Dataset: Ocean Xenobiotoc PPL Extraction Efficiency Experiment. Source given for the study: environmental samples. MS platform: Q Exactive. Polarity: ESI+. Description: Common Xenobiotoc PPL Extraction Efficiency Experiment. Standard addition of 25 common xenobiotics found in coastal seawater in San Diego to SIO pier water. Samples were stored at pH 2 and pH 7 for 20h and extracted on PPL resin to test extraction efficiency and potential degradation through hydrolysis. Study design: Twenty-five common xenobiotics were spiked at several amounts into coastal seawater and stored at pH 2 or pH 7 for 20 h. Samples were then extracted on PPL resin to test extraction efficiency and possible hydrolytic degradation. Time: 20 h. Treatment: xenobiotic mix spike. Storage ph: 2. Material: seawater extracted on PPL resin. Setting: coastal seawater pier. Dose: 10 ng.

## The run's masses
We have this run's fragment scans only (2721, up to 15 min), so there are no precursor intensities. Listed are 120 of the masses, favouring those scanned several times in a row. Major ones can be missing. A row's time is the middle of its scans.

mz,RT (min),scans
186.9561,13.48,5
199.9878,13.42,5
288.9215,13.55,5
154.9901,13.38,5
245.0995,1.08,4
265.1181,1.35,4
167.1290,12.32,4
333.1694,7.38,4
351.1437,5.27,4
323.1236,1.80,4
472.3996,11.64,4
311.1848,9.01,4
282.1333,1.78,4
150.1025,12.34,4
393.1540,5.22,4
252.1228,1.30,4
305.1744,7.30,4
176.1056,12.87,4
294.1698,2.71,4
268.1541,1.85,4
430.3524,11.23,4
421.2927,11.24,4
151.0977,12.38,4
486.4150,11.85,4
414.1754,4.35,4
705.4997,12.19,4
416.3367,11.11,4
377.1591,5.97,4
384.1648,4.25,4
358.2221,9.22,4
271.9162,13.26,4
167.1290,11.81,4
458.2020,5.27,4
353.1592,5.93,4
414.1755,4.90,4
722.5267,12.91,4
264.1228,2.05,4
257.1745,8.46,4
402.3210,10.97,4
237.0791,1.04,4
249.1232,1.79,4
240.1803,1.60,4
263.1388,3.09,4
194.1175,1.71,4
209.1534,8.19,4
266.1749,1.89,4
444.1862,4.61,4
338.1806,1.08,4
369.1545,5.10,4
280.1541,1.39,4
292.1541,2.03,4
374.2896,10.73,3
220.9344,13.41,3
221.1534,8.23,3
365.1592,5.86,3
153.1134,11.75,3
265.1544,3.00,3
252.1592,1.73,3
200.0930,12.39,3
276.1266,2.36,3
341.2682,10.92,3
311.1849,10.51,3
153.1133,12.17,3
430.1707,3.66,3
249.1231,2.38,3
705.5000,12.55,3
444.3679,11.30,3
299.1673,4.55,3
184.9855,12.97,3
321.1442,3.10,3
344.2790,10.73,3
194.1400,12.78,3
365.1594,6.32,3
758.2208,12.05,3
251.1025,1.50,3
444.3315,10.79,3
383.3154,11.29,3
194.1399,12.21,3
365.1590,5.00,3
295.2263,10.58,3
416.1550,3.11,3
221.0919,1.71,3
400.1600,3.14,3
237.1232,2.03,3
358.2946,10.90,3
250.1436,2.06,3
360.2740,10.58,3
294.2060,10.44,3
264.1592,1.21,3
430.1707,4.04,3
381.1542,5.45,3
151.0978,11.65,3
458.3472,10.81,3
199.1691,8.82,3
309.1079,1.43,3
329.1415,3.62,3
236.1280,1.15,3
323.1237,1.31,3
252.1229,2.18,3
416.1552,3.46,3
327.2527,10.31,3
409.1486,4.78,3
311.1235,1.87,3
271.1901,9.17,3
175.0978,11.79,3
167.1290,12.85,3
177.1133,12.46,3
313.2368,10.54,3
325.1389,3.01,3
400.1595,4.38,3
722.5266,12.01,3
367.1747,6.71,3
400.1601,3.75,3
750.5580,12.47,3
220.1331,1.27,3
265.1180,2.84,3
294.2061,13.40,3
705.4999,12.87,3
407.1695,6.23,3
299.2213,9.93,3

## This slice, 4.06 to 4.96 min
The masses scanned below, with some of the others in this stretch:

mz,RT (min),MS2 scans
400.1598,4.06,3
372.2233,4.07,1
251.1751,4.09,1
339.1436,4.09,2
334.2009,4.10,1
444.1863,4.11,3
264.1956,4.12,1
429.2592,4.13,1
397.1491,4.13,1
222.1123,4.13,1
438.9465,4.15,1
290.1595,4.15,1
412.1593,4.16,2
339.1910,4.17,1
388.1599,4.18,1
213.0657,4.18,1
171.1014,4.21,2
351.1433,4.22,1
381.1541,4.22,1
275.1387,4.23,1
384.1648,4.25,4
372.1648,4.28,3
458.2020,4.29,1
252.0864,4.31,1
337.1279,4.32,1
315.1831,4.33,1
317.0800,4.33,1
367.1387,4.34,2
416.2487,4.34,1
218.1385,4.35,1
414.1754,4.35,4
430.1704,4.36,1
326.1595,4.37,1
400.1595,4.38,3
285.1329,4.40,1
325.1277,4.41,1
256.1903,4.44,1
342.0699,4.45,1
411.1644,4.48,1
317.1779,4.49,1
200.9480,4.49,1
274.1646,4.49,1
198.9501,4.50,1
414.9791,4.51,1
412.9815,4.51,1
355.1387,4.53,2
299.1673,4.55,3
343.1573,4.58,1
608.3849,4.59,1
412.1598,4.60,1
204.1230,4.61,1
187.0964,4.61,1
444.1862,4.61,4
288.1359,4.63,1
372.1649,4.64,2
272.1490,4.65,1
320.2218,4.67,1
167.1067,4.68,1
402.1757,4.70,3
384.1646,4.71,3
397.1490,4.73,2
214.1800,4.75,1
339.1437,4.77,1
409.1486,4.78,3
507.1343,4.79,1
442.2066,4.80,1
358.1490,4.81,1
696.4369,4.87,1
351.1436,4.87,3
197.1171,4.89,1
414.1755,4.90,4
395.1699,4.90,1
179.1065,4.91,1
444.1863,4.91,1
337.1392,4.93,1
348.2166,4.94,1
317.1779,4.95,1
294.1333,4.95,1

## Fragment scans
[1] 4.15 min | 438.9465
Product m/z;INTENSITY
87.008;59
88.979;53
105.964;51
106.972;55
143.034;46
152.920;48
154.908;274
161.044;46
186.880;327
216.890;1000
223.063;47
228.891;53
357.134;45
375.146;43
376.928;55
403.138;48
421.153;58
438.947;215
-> Likely inorganic or metal-containing ion. (p = 0.80)

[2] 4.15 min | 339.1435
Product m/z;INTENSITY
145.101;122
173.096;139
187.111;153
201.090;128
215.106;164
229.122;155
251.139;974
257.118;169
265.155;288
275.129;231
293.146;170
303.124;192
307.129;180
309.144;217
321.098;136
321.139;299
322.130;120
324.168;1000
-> Likely formula C17H22O7 ([M+H]+, ion C17H23O7+).

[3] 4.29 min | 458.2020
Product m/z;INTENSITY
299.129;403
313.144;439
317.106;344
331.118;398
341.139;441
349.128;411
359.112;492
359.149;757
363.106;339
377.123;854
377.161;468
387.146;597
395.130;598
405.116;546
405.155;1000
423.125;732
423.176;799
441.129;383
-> Likely formula C21H28O10 ([M+NH4]+, ion C21H32NO10+).

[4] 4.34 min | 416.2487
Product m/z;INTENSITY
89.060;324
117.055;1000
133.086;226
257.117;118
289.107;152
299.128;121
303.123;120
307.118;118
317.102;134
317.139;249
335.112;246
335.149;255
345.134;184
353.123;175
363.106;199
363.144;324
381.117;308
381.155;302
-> Likely formula C17H34O10 ([M+NH4]+, ion C17H38NO10+). Much of the strong signal is not assigned to this ion.

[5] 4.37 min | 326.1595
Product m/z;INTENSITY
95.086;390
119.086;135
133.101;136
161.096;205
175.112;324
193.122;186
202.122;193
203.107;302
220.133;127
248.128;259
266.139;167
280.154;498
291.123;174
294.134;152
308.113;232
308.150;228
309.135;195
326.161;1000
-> Likely formula C16H23NO6 ([M+H]+, ion C16H24NO6+). (p = 0.88).
Annotated peaks:
- 95.086 = C7H11+
- 119.086 = C9H11+
- 161.096 = C11H13O+ (loss of C5H11NO5)
- 175.112 = C12H15O+ (loss of C4H9NO5)
- 193.122 = C12H17O2+ (loss of C4H7NO4)
- 202.122 = C13H16NO+ (loss of C3H8O5)
- 203.107 = C13H15O2+ (loss of C3H9NO4)
- 248.128 = C14H18NO3+ (loss of C2H6O3)
- 266.139 = C14H20NO4+ (loss of C2H4O2)
- 291.123 = C16H19O5+ (loss of H2O + NH3)
- 294.134 = C15H20NO5+ (loss of CH4O)
- 308.150 = C16H22NO5+ (loss of H2O)
- 309.135 = C16H21O6+ (loss of NH3)
- 326.161 = C16H24NO6+ precursor

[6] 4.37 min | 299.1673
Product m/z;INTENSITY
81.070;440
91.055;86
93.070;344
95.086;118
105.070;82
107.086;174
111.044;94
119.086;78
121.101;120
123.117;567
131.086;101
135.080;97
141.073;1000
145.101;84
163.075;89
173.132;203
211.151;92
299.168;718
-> Best ion formula, uncertain: C16H27O3S+. A better scan would help confirm this. (p = 0.74).
Annotated peaks:
- 81.070 = C6H9+
- 91.055 = C7H7+
- 93.070 = C7H9+
- 95.086 = C7H11+
- 105.070 = C8H9+ (loss of C8H18O3S)
- 107.086 = C8H11+ (loss of C8H16O3S)
- 111.044 = C6H7O2+ (loss of C10H20OS)
- 119.086 = C9H11+ (loss of C7H16O3S)
- 123.117 = C9H15+ (loss of C7H12O3S)
- 131.086 = C10H11+
- 135.080 = C9H11O+ (loss of C7H16O2S)
- 141.073 = C8H13S+ (loss of C8H14O3)
- 145.101 = C11H13+
- 163.075 = C10H11O2+
- 173.132 = C13H17+
- 211.151 = C13H23S+ (loss of C3H4O3)
- 299.168 = C16H27O3S+ precursor

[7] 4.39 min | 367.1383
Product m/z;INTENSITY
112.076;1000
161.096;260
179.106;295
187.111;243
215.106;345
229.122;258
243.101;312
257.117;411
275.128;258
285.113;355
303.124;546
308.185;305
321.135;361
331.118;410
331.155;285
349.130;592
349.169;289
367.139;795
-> Likely formula C18H22O8 ([M+H]+, ion C18H23O8+). (p = 0.91).
Annotated peaks:
- 161.096 = C11H13O+
- 179.106 = C11H15O2+ (loss of C7H8O6)
- 187.111 = C13H15O+ (loss of C5H8O7)
- 215.106 = C14H15O2+ (loss of C4H8O6)
- 243.101 = C15H15O3+ (loss of C3H8O5)
- 257.117 = C16H17O3+ (loss of C2H6O5)
- 275.128 = C16H19O4+ (loss of C2H4O4)
- 285.113 = C17H17O4+
- 303.124 = C17H19O5+ (loss of CH2O2 + H2O)
- 321.135 = C17H21O6+ (loss of CH2O2)
- 331.118 = C18H19O6+ (loss of 2 H2O)
- 367.139 = C18H23O8+ precursor

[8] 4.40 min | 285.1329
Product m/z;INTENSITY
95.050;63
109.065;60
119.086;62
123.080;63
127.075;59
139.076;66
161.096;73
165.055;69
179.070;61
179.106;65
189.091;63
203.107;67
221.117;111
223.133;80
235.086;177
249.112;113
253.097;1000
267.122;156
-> Best ion formula, uncertain: C14H21O6+. The call may need more than this one scan. Much of the strong signal is not assigned to this ion.

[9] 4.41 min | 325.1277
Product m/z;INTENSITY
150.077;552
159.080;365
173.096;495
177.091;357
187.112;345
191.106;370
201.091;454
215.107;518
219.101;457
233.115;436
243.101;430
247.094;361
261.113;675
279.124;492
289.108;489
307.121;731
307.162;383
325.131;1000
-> Likely formula C16H20O7 ([M+H]+, ion C16H21O7+). (p = 0.84).
Annotated peaks:
- 159.080 = C11H11O+ (loss of C5H10O6)
- 173.096 = C12H13O+ (loss of C4H8O6)
- 177.091 = C11H13O2+ (loss of C5H8O5)
- 187.112 = C13H15O+ (loss of C3H6O6)
- 191.106 = C12H15O2+ (loss of C4H6O5)
- 201.091 = C13H13O2+ (loss of C3H8O5)
- 215.107 = C14H15O2+ (loss of C2H6O5)
- 261.113 = C15H17O4+ (loss of CH2O2 + H2O)
- 279.124 = C15H19O5+ (loss of CH2O2)
- 289.108 = C16H17O5+ (loss of 2 H2O)
- 325.131 = C16H21O7+ precursor

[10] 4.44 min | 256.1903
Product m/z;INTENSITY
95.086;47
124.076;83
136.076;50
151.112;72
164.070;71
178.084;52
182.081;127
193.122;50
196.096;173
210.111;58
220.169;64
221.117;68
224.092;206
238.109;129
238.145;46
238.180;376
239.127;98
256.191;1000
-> Best ion formula, uncertain: C14H26NO3+.

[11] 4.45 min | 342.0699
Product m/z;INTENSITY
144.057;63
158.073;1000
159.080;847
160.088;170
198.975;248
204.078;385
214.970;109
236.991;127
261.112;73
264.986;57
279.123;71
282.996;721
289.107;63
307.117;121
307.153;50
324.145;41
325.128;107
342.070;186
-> Best ion formula, uncertain: C15H21BrNO3+. (p = 0.65).
Annotated peaks:
- 158.073 = C11H10O+•
- 159.080 = C11H11O+ (loss of C4H10BrNO2)
- 160.088 = C11H12O+•
- 198.975 = C8H8BrO+ (loss of C7H13NO2)
- 204.078 = C12H12O3+•
- 214.970 = C8H8BrO2+ (loss of C7H13NO)
- 236.991 = C11H10BrO+ (loss of C4H11NO2)
- 264.986 = C12H10BrO2+
- 282.996 = C12H12BrO3+ (loss of C3H9N)
- 342.070 = C15H21BrNO3+ precursor

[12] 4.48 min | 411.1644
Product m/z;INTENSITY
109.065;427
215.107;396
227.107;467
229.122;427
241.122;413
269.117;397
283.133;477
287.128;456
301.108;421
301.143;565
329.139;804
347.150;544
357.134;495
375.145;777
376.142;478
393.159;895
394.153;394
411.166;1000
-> The ion is C20H27O9+. (p = 1.00).
Annotated peaks:
- 109.065 = C7H9O+
- 215.107 = C14H15O2+ (loss of C6H12O7)
- 227.107 = C15H15O2+ (loss of C5H12O7)
- 241.122 = C16H17O2+ (loss of C4H10O7)
- 269.117 = C17H17O3+
- 283.133 = C18H19O3+
- 287.128 = C17H19O4+ (loss of C3H8O5)
- 301.108 = C17H17O5+
- 301.143 = C18H21O4+ (loss of C2H6O5)
- 329.139 = C19H21O5+
- 347.150 = C19H23O6+ (loss of CH2O2 + H2O)
- 357.134 = C20H21O6+ (loss of 3 H2O)
- 375.145 = C20H23O7+ (loss of 2 H2O)
- 411.166 = C20H27O9+ precursor

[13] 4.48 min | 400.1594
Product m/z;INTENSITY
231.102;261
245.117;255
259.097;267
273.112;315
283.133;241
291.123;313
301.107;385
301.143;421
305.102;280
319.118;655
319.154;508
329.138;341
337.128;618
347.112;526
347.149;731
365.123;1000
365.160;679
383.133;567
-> Likely formula C18H22O9 ([M+NH4]+, ion C18H26NO9+). (p = 0.99).
Annotated peaks:
- 231.102 = C14H15O3+ (loss of C4H11NO6)
- 245.117 = C15H17O3+ (loss of C3H9NO6)
- 259.097 = C15H15O4+
- 273.112 = C16H17O4+
- 291.123 = C16H19O5+ (loss of C2H7NO4)
- 301.107 = C17H17O5+
- 305.102 = C16H17O6+
- 319.118 = C17H19O6+
- 337.128 = C17H21O7+ (loss of CH5NO2)
- 347.112 = C18H19O7+ (loss of 2 H2O + NH3)
- 383.133 = C18H23O9+ (loss of NH3)

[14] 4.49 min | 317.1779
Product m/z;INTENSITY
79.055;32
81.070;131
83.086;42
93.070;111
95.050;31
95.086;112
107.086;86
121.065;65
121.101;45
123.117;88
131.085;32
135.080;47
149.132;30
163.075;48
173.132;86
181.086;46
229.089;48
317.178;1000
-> Best ion formula, uncertain: C16H29O4S+. Another ion of the same compound would help confirm this. (p = 0.70).
Annotated peaks:
- 79.055 = C6H7+
- 81.070 = C6H9+
- 83.086 = C6H11+
- 93.070 = C7H9+
- 95.050 = C6H7O+
- 95.086 = C7H11+
- 107.086 = C8H11+
- 121.065 = C8H9O+
- 123.117 = C9H15+ (loss of C7H14O4S)
- 131.085 = C10H11+
- 135.080 = C9H11O+
- 149.132 = C11H17+ (loss of C5H12O4S)
- 163.075 = C10H11O2+
- 173.132 = C13H17+
- 181.086 = C10H13O3+
- 229.089 = C11H17O3S+ (loss of C5H12O)
- 317.178 = C16H29O4S+ precursor

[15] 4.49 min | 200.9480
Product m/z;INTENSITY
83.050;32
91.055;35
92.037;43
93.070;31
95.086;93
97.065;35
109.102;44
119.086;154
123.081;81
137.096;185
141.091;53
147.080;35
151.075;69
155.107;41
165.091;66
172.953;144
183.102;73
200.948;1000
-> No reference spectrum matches. Formula: undetermined. Precursor loses CO to 172.953.

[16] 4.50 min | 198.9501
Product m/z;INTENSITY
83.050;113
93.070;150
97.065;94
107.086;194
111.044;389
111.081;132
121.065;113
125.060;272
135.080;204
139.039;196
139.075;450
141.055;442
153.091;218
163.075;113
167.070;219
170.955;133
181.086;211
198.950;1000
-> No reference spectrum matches. Formula: undetermined. Precursor loses CO to 170.955.

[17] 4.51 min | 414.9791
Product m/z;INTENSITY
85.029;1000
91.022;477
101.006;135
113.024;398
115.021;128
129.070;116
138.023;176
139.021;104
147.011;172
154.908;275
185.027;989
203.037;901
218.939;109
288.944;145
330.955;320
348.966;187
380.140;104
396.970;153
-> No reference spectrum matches. Formula: undetermined. Precursor loses H2O to 396.970. Fragments with one fitting formula: 129.070 C10H9+, 113.024 C5H5O3+, 85.029 C4H5O2+.

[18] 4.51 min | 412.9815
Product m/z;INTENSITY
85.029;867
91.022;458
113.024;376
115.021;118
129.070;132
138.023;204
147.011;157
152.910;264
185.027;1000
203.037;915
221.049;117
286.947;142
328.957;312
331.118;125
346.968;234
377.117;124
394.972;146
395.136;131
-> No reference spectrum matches. Formula: undetermined. Precursor loses H2O to 394.972. Fragments with one fitting formula: 129.070 C10H9+, 113.024 C5H5O3+, 85.029 C4H5O2+.

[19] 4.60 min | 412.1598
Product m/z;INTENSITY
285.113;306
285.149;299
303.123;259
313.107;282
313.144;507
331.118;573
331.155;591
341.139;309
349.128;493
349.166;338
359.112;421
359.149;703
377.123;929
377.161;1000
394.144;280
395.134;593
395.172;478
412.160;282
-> Likely formula C19H22O9 ([M+NH4]+, ion C19H26NO9+). (p = 0.90).
Annotated peaks:
- 285.113 = C17H17O4+
- 285.149 = C18H21O3+ (loss of CH5NO6)
- 303.123 = C17H19O5+ (loss of C2H7NO4)
- 313.107 = C18H17O5+
- 331.118 = C18H19O6+
- 349.128 = C18H21O7+ (loss of CH5NO2)
- 395.134 = C19H23O9+ (loss of NH3)
- 412.160 = C19H26NO9+ precursor

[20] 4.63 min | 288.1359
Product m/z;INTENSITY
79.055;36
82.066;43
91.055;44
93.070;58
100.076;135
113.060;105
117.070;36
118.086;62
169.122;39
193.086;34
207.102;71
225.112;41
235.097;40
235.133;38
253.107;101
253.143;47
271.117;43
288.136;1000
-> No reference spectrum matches. Formula: undetermined. Fragments with one fitting formula: 169.122 C10H17O2+, 118.086 C5H12NO2+, 117.070 C9H9+, 113.060 C6H9O2+, 100.076 C5H10NO+, 93.070 C7H9+, 91.055 C7H7+, 82.066 C5H8N+, 79.055 C6H7+. Often a marker: 91.055 (benzyl or tropylium); isomers are possible.

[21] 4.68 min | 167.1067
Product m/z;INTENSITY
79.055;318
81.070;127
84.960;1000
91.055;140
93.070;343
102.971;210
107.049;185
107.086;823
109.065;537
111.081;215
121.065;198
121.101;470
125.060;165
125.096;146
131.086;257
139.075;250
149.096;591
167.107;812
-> The ion is C10H15O2+. (p = 1.00).
Annotated peaks:
- 79.055 = C6H7+ (loss of C4H8O2)
- 81.070 = C6H9+ (loss of C4H6O2)
- 91.055 = C7H7+ (loss of C3H8O2)
- 93.070 = C7H9+ (loss of C3H6O2)
- 107.049 = C7H7O+ (loss of C3H8O)
- 107.086 = C8H11+ (loss of C2H4O2)
- 109.065 = C7H9O+ (loss of C3H6O)
- 111.081 = C7H11O+ (loss of C3H4O)
- 121.065 = C8H9O+ (loss of C2H6O)
- 125.060 = C7H9O2+ (loss of C3H6)
- 125.096 = C8H13O+ (loss of C2H2O)
- 131.086 = C10H11+ (loss of 2 H2O)
- 139.075 = C8H11O2+ (loss of C2H4)
- 149.096 = C10H13O+ (loss of H2O)
- 167.107 = C10H15O2+ precursor

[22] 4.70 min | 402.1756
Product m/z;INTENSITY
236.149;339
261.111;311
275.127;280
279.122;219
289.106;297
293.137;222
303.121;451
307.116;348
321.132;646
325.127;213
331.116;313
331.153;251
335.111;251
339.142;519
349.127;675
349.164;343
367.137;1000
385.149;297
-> The ion is C18H28NO9+. A better scan would help confirm this.

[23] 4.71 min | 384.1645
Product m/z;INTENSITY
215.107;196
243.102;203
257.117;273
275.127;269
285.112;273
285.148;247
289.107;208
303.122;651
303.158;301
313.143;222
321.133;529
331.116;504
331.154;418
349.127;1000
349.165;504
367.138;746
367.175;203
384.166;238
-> Likely formula C18H22O8 ([M+NH4]+, ion C18H26NO8+).

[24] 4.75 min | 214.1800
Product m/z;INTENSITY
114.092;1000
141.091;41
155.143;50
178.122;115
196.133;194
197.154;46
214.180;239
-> Likely formula C12H23NO2 ([M+H]+, ion C12H24NO2+). (p = 0.84).
Annotated peaks:
- 114.092 = C6H12NO+ (loss of C6H12O)
- 141.091 = C8H13O2+ (loss of C4H11N)
- 155.143 = C10H19O+ (loss of C2H5NO)
- 197.154 = C12H21O2+ (loss of NH3)
- 214.180 = C12H24NO2+ precursor
Structure candidates for C12H23NO2 [M+H]+, most likely first:
- 4-amino-2,2,7,7-tetramethyloctane-3,6-dione, CC(C)(C)C(=O)CC(N)C(=O)C(C)(C)C: 14%
- none of these: 86%

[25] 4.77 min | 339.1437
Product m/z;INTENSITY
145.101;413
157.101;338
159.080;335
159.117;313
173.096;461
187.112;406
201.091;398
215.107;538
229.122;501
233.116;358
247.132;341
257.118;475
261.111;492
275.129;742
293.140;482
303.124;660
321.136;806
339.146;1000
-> Likely formula C17H22O7 ([M+H]+, ion C17H23O7+). (p = 0.88).
Annotated peaks:
- 145.101 = C11H13+ (loss of C6H10O7)
- 157.101 = C12H13+ (loss of C5H10O7)
- 159.080 = C11H11O+ (loss of C6H12O6)
- 159.117 = C12H15+ (loss of C5H8O7)
- 173.096 = C12H13O+ (loss of C5H10O6)
- 187.112 = C13H15O+ (loss of C4H8O6)
- 201.091 = C13H13O2+ (loss of C4H10O5)
- 215.107 = C14H15O2+ (loss of C3H8O5)
- 229.122 = C15H17O2+ (loss of C2H6O5)
- 257.118 = C16H17O3+
- 275.129 = C16H19O4+ (loss of CH2O2 + H2O)
- 303.124 = C17H19O5+ (loss of 2 H2O)
- 339.146 = C17H23O7+ precursor

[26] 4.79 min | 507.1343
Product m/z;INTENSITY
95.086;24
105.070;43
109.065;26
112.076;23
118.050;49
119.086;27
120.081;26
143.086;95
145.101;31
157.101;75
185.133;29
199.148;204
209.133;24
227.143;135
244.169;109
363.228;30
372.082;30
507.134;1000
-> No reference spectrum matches. Formula: undetermined. Fragments with one fitting formula: 157.101 C12H13+, 143.086 C11H11+, 120.081 C8H10N+, 119.086 C9H11+, 118.050 C4H8NO3+, 112.076 C6H10NO+, 109.065 C7H9O+, 105.070 C8H9+, 95.086 C7H11+.

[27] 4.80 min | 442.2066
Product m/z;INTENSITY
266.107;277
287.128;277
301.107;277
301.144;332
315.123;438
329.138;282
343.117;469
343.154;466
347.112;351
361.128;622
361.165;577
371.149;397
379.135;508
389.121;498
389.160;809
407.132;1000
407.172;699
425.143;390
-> The ion is C21H32NO9+. (p = 0.99).
Annotated peaks:
- 301.144 = C18H21O4+
- 315.123 = C18H19O5+
- 329.138 = C19H21O5+
- 343.154 = C20H23O5+
- 347.112 = C18H19O7+
- 361.165 = C20H25O6+
- 371.149 = C21H23O6+
- 389.160 = C21H25O7+ (loss of 2 H2O + NH3)

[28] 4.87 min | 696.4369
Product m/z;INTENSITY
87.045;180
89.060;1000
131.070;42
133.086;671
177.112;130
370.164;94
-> [M+NH4]+ of C30H62O16, probably HO-PEG15-OH, OCCOCCOCCOCCOCCOCCOCCOCCOCCOCCOCCOCCOCCOCCOCCO. (p = 0.89).
Annotated peaks:
- 87.045 = C4H7O2+
- 89.060 = C4H9O2+ (*CCOCCO)
- 131.070 = C6H11O3+
- 177.112 = C8H17O4+ (*CCOCCOCCOCCO)
Structure candidates for C30H62O16 [M+NH4]+, most likely first:
- HO-PEG15-OH, OCCOCCOCCOCCOCCOCCOCCOCCOCCOCCOCCOCCOCCOCCOCCO: 89%
- none of these: 11%

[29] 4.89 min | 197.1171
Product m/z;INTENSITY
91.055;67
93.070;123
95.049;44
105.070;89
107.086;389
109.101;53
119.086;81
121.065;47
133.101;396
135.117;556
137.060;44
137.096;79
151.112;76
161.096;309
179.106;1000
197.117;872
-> [M+H]+ of C11H16O3, probably Loliolide, CC1(C)CC(O)CC2(C)OC(=O)C=C12. (p = 0.85). Likely class: Benzofurans.
Annotated peaks:
- 91.055 = C7H7+ (loss of C4H10O3)
- 93.070 = C7H9+ (loss of C4H8O3)
- 95.049 = C6H7O+ (loss of C5H10O2)
- 105.070 = C8H9+ (loss of C3H8O3)
- 107.086 = C8H11+ (loss of C3H6O3)
- 109.101 = C8H13+ (loss of C3H4O3)
- 119.086 = C9H11+ (loss of C2H6O3)
- 121.065 = C8H9O+ (loss of C3H8O2)
- 135.117 = C10H15+ (loss of CH2O3)
- 137.060 = C8H9O2+ (loss of C3H8O)
- 137.096 = C9H13O+ (loss of C2H4O2)
- 151.112 = C10H15O+ (loss of CH2O2)
- 161.096 = C11H13O+ (loss of 2 H2O)
- 179.106 = C11H15O2+ (loss of H2O)
- 197.117 = C11H17O3+ precursor
Structure candidates for C11H16O3 [M+H]+, most likely first:
- Loliolide, CC1(C)CC(O)CC2(C)OC(=O)C=C12: 85%
- none of these: 15%

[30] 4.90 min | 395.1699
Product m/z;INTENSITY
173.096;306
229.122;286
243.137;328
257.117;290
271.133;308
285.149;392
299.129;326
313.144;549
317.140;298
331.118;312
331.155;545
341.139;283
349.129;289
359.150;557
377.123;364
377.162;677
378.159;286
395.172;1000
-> Likely formula C20H26O8 ([M+H]+, ion C20H27O8+). (p = 0.95).
Annotated peaks:
- 173.096 = C12H13O+
- 271.133 = C17H19O3+ (loss of C3H8O5)
- 285.149 = C18H21O3+ (loss of C2H6O5)
- 299.129 = C18H19O4+
- 313.144 = C19H21O4+
- 317.140 = C18H21O5+ (loss of C2H6O3)
- 331.118 = C18H19O6+
- 331.155 = C19H23O5+ (loss of CH2O2 + H2O)
- 341.139 = C20H21O5+ (loss of 3 H2O)
- 349.129 = C18H21O7+ (loss of C2H6O)
- 359.150 = C20H23O6+ (loss of 2 H2O)
- 395.172 = C20H27O8+ precursor

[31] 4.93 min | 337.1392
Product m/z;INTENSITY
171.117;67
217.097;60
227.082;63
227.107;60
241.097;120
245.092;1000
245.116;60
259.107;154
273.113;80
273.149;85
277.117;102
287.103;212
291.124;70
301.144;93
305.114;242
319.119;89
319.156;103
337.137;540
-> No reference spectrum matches. Ranked ion formulas (unconfirmed): C16H21N2O6+ 0.50. If right, neutral C16H20N2O6, [M+H]+. Under C16H21N2O6+: peaks explained: 305.114 C15H17N2O5+, 287.103 C15H15N2O4+, 245.092 C13H13N2O3+, 241.097 C14H13N2O2+, 227.107 C15H15O2+, 227.082 C13H11N2O2+, 217.097 C12H13N2O2+, 171.117 C13H15+. Precursor loses CH4O to 305.114.

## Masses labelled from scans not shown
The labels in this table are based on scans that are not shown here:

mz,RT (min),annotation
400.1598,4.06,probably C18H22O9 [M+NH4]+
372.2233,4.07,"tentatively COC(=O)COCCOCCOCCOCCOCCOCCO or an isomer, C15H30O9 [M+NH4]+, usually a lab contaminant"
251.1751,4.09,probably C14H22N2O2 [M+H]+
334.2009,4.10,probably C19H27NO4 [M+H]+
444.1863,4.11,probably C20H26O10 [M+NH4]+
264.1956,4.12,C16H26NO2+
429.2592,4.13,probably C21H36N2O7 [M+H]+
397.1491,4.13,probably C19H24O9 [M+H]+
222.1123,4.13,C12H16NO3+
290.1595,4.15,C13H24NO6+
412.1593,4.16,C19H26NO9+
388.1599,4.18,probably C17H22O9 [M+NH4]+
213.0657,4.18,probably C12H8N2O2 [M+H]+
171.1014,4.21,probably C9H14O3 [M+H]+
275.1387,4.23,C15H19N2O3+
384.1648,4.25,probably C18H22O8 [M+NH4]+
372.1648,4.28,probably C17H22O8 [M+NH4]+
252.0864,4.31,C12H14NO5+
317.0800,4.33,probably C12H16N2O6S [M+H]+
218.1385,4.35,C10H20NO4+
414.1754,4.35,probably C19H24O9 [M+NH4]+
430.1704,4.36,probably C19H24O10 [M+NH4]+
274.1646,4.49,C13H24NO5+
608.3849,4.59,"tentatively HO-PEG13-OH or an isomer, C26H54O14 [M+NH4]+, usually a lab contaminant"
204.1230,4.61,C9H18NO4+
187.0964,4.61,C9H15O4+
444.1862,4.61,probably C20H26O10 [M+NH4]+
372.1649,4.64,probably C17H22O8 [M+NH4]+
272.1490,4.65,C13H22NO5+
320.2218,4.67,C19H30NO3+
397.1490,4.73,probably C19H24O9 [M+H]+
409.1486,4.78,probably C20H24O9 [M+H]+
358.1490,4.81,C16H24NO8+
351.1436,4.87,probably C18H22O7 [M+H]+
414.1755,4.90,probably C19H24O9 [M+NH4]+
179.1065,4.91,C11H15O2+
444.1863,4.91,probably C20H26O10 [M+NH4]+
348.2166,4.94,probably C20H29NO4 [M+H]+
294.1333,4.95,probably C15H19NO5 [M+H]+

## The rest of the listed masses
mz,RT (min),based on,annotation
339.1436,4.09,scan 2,probably C17H22O7 [M+H]+
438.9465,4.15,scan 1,probably an inorganic or metal-containing ion
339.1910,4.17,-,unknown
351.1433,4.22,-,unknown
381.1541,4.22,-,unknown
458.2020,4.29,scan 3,probably C21H28O10 [M+NH4]+
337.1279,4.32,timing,probably [M+H-H2O]+ of the molecule that gives 372.1648 (C17H22O8)
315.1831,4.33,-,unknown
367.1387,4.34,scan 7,probably C18H22O8 [M+H]+
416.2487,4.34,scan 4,probably C17H34O10 [M+NH4]+ (the spectrum may be mixed)
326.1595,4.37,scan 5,probably C16H23NO6 [M+H]+
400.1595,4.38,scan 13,probably C18H22O9 [M+NH4]+
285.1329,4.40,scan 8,tentatively C14H21O6+ (the spectrum may be mixed)
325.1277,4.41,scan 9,probably C16H20O7 [M+H]+
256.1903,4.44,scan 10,tentatively C14H26NO3+
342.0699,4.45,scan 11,tentatively C15H21BrNO3+
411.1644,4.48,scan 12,C20H27O9+
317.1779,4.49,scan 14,tentatively C16H29O4S+
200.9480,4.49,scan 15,unknown
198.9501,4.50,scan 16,unknown
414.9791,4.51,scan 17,unknown
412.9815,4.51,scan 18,unknown
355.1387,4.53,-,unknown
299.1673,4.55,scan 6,tentatively C16H27O3S+
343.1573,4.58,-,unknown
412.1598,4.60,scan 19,probably C19H22O9 [M+NH4]+
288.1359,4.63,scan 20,unknown
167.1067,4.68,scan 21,C10H15O2+
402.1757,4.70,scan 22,probably C18H28NO9+
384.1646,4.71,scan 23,probably C18H22O8 [M+NH4]+
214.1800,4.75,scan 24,probably C12H23NO2 [M+H]+
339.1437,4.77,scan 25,probably C17H22O7 [M+H]+
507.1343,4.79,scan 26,unknown
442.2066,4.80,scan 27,C21H32NO9+
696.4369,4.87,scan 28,"likely HO-PEG15-OH, C30H62O16 [M+NH4]+, usually a lab contaminant"
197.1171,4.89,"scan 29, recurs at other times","likely Loliolide, C11H16O3 [M+H]+ (perhaps background, or a peak's tail)"
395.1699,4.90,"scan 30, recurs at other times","probably C20H26O8 [M+H]+ (perhaps background, or a peak's tail)"
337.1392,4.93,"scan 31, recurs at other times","unknown (perhaps background, or a peak's tail)"
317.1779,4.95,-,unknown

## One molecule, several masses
- At 4.28 min, 2 masses probably come from one molecule, C17H22O8: 372.1648 [M+NH4]+ and 337.1279 [M+H-H2O]+.